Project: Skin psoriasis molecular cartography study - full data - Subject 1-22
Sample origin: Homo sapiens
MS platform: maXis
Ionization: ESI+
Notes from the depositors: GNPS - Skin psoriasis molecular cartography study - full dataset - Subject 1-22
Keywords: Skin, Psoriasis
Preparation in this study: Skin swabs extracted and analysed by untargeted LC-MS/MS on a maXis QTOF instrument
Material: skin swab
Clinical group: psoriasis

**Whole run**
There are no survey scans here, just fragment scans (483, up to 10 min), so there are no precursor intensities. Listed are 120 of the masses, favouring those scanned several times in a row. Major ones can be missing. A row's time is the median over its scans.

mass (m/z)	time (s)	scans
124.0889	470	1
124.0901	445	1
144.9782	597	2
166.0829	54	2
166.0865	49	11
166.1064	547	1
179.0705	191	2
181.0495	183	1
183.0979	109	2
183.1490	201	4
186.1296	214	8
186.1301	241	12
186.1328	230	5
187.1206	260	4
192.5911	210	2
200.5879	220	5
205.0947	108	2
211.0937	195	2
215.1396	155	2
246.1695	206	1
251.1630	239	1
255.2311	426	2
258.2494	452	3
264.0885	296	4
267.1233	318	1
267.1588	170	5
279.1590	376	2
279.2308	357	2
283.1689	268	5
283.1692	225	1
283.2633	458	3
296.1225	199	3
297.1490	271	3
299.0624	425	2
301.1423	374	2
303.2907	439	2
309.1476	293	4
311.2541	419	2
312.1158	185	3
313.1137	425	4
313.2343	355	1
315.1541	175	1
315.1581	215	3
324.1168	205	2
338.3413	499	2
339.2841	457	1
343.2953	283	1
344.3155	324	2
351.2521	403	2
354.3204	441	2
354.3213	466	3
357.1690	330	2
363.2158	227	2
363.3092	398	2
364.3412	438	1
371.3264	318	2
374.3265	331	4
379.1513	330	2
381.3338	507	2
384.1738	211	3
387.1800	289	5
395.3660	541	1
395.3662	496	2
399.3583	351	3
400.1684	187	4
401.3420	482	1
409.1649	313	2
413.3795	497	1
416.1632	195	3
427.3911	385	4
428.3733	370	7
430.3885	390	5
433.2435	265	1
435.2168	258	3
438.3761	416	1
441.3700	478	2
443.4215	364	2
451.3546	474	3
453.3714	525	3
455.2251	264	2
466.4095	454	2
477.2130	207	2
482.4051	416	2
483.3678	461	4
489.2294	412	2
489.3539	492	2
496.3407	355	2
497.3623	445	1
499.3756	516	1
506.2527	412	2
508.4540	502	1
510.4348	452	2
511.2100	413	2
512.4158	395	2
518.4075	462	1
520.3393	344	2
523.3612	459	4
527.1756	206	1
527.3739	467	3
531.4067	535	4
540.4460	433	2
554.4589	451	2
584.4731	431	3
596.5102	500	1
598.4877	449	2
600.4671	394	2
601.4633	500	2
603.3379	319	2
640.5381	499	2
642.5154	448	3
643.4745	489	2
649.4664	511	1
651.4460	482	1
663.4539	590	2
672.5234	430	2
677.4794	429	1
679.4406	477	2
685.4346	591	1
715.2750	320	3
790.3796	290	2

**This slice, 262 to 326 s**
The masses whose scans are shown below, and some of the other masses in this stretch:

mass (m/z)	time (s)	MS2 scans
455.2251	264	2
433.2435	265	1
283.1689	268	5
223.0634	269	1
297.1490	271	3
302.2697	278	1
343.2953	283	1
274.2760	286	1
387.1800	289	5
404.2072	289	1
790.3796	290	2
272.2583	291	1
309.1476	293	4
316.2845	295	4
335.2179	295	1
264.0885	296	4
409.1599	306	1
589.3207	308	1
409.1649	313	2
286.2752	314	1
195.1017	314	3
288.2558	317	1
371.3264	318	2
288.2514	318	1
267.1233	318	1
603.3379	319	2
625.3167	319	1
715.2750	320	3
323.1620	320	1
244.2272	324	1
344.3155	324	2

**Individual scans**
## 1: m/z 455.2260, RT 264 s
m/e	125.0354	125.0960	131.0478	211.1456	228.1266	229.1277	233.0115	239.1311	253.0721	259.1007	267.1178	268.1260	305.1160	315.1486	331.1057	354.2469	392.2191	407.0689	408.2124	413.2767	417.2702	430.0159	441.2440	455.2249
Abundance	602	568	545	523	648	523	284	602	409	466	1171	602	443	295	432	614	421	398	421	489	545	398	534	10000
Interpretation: Ion formula probably C21H36NaO9+. Another ion of the same compound would help confirm this.

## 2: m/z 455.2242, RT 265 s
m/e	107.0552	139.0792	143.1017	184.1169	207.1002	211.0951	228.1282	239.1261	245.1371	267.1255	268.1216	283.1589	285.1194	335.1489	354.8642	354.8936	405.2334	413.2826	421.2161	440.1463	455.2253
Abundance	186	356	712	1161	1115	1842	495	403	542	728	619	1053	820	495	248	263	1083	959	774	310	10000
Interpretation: Ion formula probably C21H36NaO9+. Another ion of the same compound would help confirm this.

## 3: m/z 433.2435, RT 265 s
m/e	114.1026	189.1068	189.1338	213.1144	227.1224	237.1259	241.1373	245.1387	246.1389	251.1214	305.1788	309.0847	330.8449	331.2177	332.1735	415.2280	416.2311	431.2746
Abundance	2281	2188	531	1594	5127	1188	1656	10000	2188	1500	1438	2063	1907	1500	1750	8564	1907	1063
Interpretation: Ion formula probably C21H37O9+. This scan alone may not settle the call.

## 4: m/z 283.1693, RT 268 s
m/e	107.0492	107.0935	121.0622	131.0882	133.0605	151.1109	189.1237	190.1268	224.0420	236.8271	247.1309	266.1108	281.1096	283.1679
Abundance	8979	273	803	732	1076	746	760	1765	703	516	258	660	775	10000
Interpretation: Likely formula C19H22O2 ([M+H]+, ion C19H23O2+). This scan alone may not settle the call.

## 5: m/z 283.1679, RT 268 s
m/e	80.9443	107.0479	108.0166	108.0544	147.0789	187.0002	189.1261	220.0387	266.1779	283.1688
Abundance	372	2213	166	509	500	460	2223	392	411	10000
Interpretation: The ion is C19H23O2+. This scan alone may not settle the call.

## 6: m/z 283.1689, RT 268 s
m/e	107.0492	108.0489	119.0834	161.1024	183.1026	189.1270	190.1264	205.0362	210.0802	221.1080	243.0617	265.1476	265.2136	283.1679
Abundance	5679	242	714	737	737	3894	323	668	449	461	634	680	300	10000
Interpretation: Likely formula C19H22O2 ([M+H]+, ion C19H23O2+). This scan alone may not settle the call.

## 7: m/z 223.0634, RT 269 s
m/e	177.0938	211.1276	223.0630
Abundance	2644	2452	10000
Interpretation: Reads as metal adduct ion. This scan alone may not settle the call.

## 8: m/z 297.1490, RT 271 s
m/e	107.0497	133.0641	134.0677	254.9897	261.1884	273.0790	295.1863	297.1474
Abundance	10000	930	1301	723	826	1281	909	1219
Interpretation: Likely formula C19H20O3 ([M+H]+, ion C19H21O3+).
Chance of each structure for C19H20O3 [M+H]+:
- Platyphyllenone, O=C(C=CCCc1ccc(O)cc1)CCc1ccc(O)cc1: 49%
- not listed: 51%

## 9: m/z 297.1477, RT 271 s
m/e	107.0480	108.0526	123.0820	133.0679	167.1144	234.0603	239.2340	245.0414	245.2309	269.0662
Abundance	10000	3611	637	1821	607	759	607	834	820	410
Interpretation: Likely formula C19H20O3 ([M+H]+, ion C19H21O3+). This scan alone may not settle the call.
Chance of each structure for C19H20O3 [M+H]+:
- Platyphyllenone, O=C(C=CCCc1ccc(O)cc1)CCc1ccc(O)cc1: 33%
- not listed: 67%

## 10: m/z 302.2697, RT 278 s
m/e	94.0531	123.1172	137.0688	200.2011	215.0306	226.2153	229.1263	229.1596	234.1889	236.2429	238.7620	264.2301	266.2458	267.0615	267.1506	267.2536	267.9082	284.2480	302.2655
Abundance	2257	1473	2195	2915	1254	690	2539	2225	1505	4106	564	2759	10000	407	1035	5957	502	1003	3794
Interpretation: Fragments: 266.2458 C17H32NO+, 200.2011 C12H26NO+. Ion formula probably C17H36NO3+.

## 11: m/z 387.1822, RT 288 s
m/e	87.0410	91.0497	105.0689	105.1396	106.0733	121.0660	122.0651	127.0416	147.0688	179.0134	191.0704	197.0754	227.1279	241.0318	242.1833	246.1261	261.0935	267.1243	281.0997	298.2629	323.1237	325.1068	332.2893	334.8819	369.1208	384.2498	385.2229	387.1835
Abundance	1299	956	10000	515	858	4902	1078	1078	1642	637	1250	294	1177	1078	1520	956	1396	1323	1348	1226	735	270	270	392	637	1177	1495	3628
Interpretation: Ion formula probably C22H27O6+. This scan alone may not settle the call.

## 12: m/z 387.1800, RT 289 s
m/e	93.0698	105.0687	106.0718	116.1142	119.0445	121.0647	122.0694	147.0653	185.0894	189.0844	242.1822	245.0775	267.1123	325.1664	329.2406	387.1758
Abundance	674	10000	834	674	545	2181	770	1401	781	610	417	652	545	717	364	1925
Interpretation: Likely formula C22H26O6 ([M+H]+, ion C22H27O6+). This scan alone may not settle the call.
Chance of each structure for C22H26O6 [M+H]+:
- Cc1ccc(C2OC3COC(c4ccc(C)cc4)OC3C(C(O)CO)O2)cc1: 42%
- Cc1ccccc1C1OC2COC(c3ccccc3C)OC2C(C(O)CO)O1: 6%
- Cc1ccc(C2OCC(C3OC(c4ccc(C)cc4)OC3C(O)CO)O2)cc1: 3%
- Cc1ccc(C2OCC(C(O)C(O)C3COC(c4ccc(C)cc4)O3)O2)cc1: 3%
- not listed: 46%

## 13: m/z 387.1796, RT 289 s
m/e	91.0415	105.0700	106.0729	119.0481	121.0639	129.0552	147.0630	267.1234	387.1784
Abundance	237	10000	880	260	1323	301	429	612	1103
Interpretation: Peaks explained: 121.0639 C8H9O+, 105.0700 C8H9+. [M+H]+ of C22H26O6; best candidate, uncertain: Cc1ccc(C2OC3COC(c4ccc(C)cc4)OC3C(C(O)CO)O2)cc1.
Chance of each structure for C22H26O6 [M+H]+:
- Cc1ccc(C2OC3COC(c4ccc(C)cc4)OC3C(C(O)CO)O2)cc1: 51%
- Cc1ccc(C2OCC(C3OC(c4ccc(C)cc4)OC3C(O)CO)O2)cc1: 5%
- Cc1ccc(C2OCC(C(O)C(O)C3COC(c4ccc(C)cc4)O3)O2)cc1: 4%
- not listed: 40%

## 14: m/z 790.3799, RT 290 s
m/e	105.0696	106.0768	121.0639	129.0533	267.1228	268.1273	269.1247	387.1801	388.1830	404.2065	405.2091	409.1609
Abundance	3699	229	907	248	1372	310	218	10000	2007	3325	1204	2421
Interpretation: Appears at about the same time as scan 13, and together they fit one molecule, C22H26O6, as [M+H]+ there and [2M+NH4]+ here. So this ion is probably C44H56NO12+.

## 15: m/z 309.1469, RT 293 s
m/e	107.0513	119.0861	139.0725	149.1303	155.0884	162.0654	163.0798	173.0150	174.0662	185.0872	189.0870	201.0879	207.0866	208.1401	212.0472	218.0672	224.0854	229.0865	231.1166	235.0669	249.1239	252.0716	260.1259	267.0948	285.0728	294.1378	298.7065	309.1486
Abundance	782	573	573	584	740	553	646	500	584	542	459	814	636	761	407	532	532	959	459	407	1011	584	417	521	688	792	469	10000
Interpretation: Ion formula probably C20H21O3+. This scan alone may not settle the call.

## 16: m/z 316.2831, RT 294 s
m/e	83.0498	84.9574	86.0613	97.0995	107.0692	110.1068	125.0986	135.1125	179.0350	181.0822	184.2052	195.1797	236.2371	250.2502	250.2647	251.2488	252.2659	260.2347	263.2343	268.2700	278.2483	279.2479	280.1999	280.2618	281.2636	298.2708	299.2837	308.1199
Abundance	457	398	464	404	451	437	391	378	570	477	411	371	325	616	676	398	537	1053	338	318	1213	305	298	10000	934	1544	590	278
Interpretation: Likely formula C18H37NO3 ([M+H]+, ion C18H38NO3+).

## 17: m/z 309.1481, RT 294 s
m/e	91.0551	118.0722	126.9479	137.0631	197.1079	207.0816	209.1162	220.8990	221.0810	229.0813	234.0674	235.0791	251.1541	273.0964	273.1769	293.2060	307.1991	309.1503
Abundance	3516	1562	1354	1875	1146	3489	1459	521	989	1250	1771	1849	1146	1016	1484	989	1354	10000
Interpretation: Fragment formulas: 209.1162 C12H17O3+, 207.0816 C15H11O+, 91.0551 C7H7+. Likely formula C20H20O3 ([M+H]+, ion C20H21O3+).

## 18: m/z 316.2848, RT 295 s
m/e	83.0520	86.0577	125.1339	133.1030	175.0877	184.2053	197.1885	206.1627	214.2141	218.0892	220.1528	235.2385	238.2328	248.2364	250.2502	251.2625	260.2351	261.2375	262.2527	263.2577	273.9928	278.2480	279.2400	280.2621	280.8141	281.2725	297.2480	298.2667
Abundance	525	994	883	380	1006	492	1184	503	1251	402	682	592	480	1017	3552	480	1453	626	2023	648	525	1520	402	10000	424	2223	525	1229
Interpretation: Likely formula C18H37NO3 ([M+H]+, ion C18H38NO3+). This scan alone may not settle the call.

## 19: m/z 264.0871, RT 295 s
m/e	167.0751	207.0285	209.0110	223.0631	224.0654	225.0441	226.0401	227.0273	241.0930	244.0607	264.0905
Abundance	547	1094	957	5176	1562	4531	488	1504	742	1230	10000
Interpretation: Reads as siloxane background ion.

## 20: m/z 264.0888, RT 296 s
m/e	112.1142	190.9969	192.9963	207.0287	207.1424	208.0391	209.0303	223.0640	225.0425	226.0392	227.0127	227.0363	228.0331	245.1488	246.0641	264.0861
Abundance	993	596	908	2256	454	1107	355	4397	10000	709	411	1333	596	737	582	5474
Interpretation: Reads as siloxane background ion.

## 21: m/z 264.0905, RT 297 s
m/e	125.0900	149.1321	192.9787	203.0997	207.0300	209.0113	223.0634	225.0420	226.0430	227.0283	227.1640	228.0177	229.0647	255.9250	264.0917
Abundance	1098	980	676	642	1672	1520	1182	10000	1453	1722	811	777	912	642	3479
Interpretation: Reads as siloxane background ion.

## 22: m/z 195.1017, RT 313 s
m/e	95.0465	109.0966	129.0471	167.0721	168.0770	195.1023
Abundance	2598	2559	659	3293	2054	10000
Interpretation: Likely formula C11H14O3 ([M+H]+, ion C11H15O3+).

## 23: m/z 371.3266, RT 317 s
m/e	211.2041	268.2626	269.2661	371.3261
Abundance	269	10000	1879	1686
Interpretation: Ion formula probably C21H43N2O3+.

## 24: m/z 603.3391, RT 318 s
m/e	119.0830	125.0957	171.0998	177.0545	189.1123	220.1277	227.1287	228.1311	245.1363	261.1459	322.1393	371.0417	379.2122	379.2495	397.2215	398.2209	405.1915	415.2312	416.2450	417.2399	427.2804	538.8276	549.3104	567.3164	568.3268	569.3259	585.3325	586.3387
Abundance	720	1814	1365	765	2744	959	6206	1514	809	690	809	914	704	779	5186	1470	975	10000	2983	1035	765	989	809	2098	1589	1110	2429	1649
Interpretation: Ion formula probably C30H51O12+.

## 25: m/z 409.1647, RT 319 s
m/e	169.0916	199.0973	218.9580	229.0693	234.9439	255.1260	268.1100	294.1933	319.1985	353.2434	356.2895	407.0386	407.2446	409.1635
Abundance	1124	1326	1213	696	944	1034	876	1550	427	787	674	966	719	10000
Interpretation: Ion formula probably C22H26NaO6+. Another ion of the same compound would help confirm this.

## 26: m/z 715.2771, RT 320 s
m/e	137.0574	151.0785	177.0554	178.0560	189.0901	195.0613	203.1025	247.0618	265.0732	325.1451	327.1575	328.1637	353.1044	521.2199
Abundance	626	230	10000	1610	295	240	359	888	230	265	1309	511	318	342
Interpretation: Fragments: 327.1575 C20H23O4+, 247.0618 C13H11O5+, 177.0554 C10H9O3+. Likely COc1cc(C=CC(=O)OCC(Cc2ccc(O)c(OC)c2)C(COC(=O)C=Cc2ccc(O)c(OC)c2)Cc2ccc(O)c(OC)c2)ccc1O (C40H42O12, [M+H]+). Likely class: Dibenzylbutane lignans.
Chance of each structure for C40H42O12 [M+H]+:
- COc1cc(C=CC(=O)OCC(Cc2ccc(O)c(OC)c2)C(COC(=O)C=Cc2ccc(O)c(OC)c2)Cc2ccc(O)c(OC)c2)ccc1O: 72%
- COc1ccc(C=CC(=O)OCC(Cc2ccc(O)c(OC)c2)C(COC(=O)C=Cc2ccc(O)c(OC)c2)Cc2ccc(O)c(OC)c2)cc1O: 4%
- not listed: 24%

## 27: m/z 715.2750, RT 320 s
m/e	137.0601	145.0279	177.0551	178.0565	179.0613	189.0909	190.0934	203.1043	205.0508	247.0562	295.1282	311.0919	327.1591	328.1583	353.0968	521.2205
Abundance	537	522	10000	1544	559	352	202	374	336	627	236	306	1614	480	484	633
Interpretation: Fragments: 521.2205 C30H33O8+, 327.1591 C20H23O4+, 177.0551 C10H9O3+, 145.0279 C9H5O2+, 137.0601 C8H9O2+. Likely COc1cc(C=CC(=O)OCC(Cc2ccc(O)c(OC)c2)C(COC(=O)C=Cc2ccc(O)c(OC)c2)Cc2ccc(O)c(OC)c2)ccc1O (C40H42O12, [M+H]+). Likely class: Dibenzylbutane lignans.
Chance of each structure for C40H42O12 [M+H]+:
- COc1cc(C=CC(=O)OCC(Cc2ccc(O)c(OC)c2)C(COC(=O)C=Cc2ccc(O)c(OC)c2)Cc2ccc(O)c(OC)c2)ccc1O: 72%
- COc1ccc(C=CC(=O)OCC(Cc2ccc(O)c(OC)c2)C(COC(=O)C=Cc2ccc(O)c(OC)c2)Cc2ccc(O)c(OC)c2)cc1O: 4%
- not listed: 24%

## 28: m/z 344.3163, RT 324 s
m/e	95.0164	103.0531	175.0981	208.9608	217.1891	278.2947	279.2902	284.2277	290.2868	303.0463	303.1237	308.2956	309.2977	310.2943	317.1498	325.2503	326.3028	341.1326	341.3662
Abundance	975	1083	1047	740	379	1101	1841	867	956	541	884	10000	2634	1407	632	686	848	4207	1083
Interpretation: Likely formula C20H41NO3 ([M+H]+, ion C20H42NO3+).

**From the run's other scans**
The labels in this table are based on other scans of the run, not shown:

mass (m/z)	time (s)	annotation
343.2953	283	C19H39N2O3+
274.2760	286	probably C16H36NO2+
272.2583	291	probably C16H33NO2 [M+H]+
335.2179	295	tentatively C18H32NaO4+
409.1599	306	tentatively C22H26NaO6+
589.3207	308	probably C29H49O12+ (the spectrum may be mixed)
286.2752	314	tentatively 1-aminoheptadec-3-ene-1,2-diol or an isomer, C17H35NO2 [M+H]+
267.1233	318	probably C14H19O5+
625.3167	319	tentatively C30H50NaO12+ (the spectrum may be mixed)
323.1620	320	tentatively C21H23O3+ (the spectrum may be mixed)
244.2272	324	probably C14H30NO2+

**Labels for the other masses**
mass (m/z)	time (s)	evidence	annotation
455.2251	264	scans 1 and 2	tentatively C21H36NaO9+
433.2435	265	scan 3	tentatively C21H37O9+
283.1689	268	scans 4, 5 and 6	probably C19H22O2 [M+H]+
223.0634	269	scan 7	probably a metal adduct ion
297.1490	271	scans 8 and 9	probably C19H20O3 [M+H]+
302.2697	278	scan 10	tentatively C17H36NO3+
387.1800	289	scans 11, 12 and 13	tentatively Cc1ccc(C2OC3COC(c4ccc(C)cc4)OC3C(C(O)CO)O2)cc1, C22H26O6 [M+H]+
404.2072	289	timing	probably [M+NH4]+ of the molecule that gives 387.1800 (C22H26O6)
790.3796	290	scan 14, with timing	probably [2M+NH4]+ of the molecule that gives 387.1800 (C22H26O6)
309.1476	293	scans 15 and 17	probably C20H20O3 [M+H]+
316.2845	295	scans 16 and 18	probably C18H37NO3 [M+H]+
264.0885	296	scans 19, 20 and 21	probably a siloxane background ion
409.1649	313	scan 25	tentatively C22H26NaO6+
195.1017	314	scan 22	probably C11H14O3 [M+H]+
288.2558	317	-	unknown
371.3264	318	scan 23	tentatively C21H43N2O3+
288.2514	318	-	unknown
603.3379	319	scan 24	tentatively C30H51O12+
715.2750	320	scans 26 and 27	likely COc1cc(C=CC(=O)OCC(Cc2ccc(O)c(OC)c2)C(COC(=O)C=Cc2ccc(O)c(OC)c2)Cc2ccc(O)c(OC)c2)ccc1O, C40H42O12 [M+H]+
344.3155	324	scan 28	probably C20H41NO3 [M+H]+

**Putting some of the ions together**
- At 289 s, 3 masses probably come from one molecule, tentatively Cc1ccc(C2OC3COC(c4ccc(C)cc4)OC3C(C(O)CO)O2)cc1 (C22H26O6): 387.1800 [M+H]+, 404.2072 [M+NH4]+ and 790.3796 [2M+NH4]+.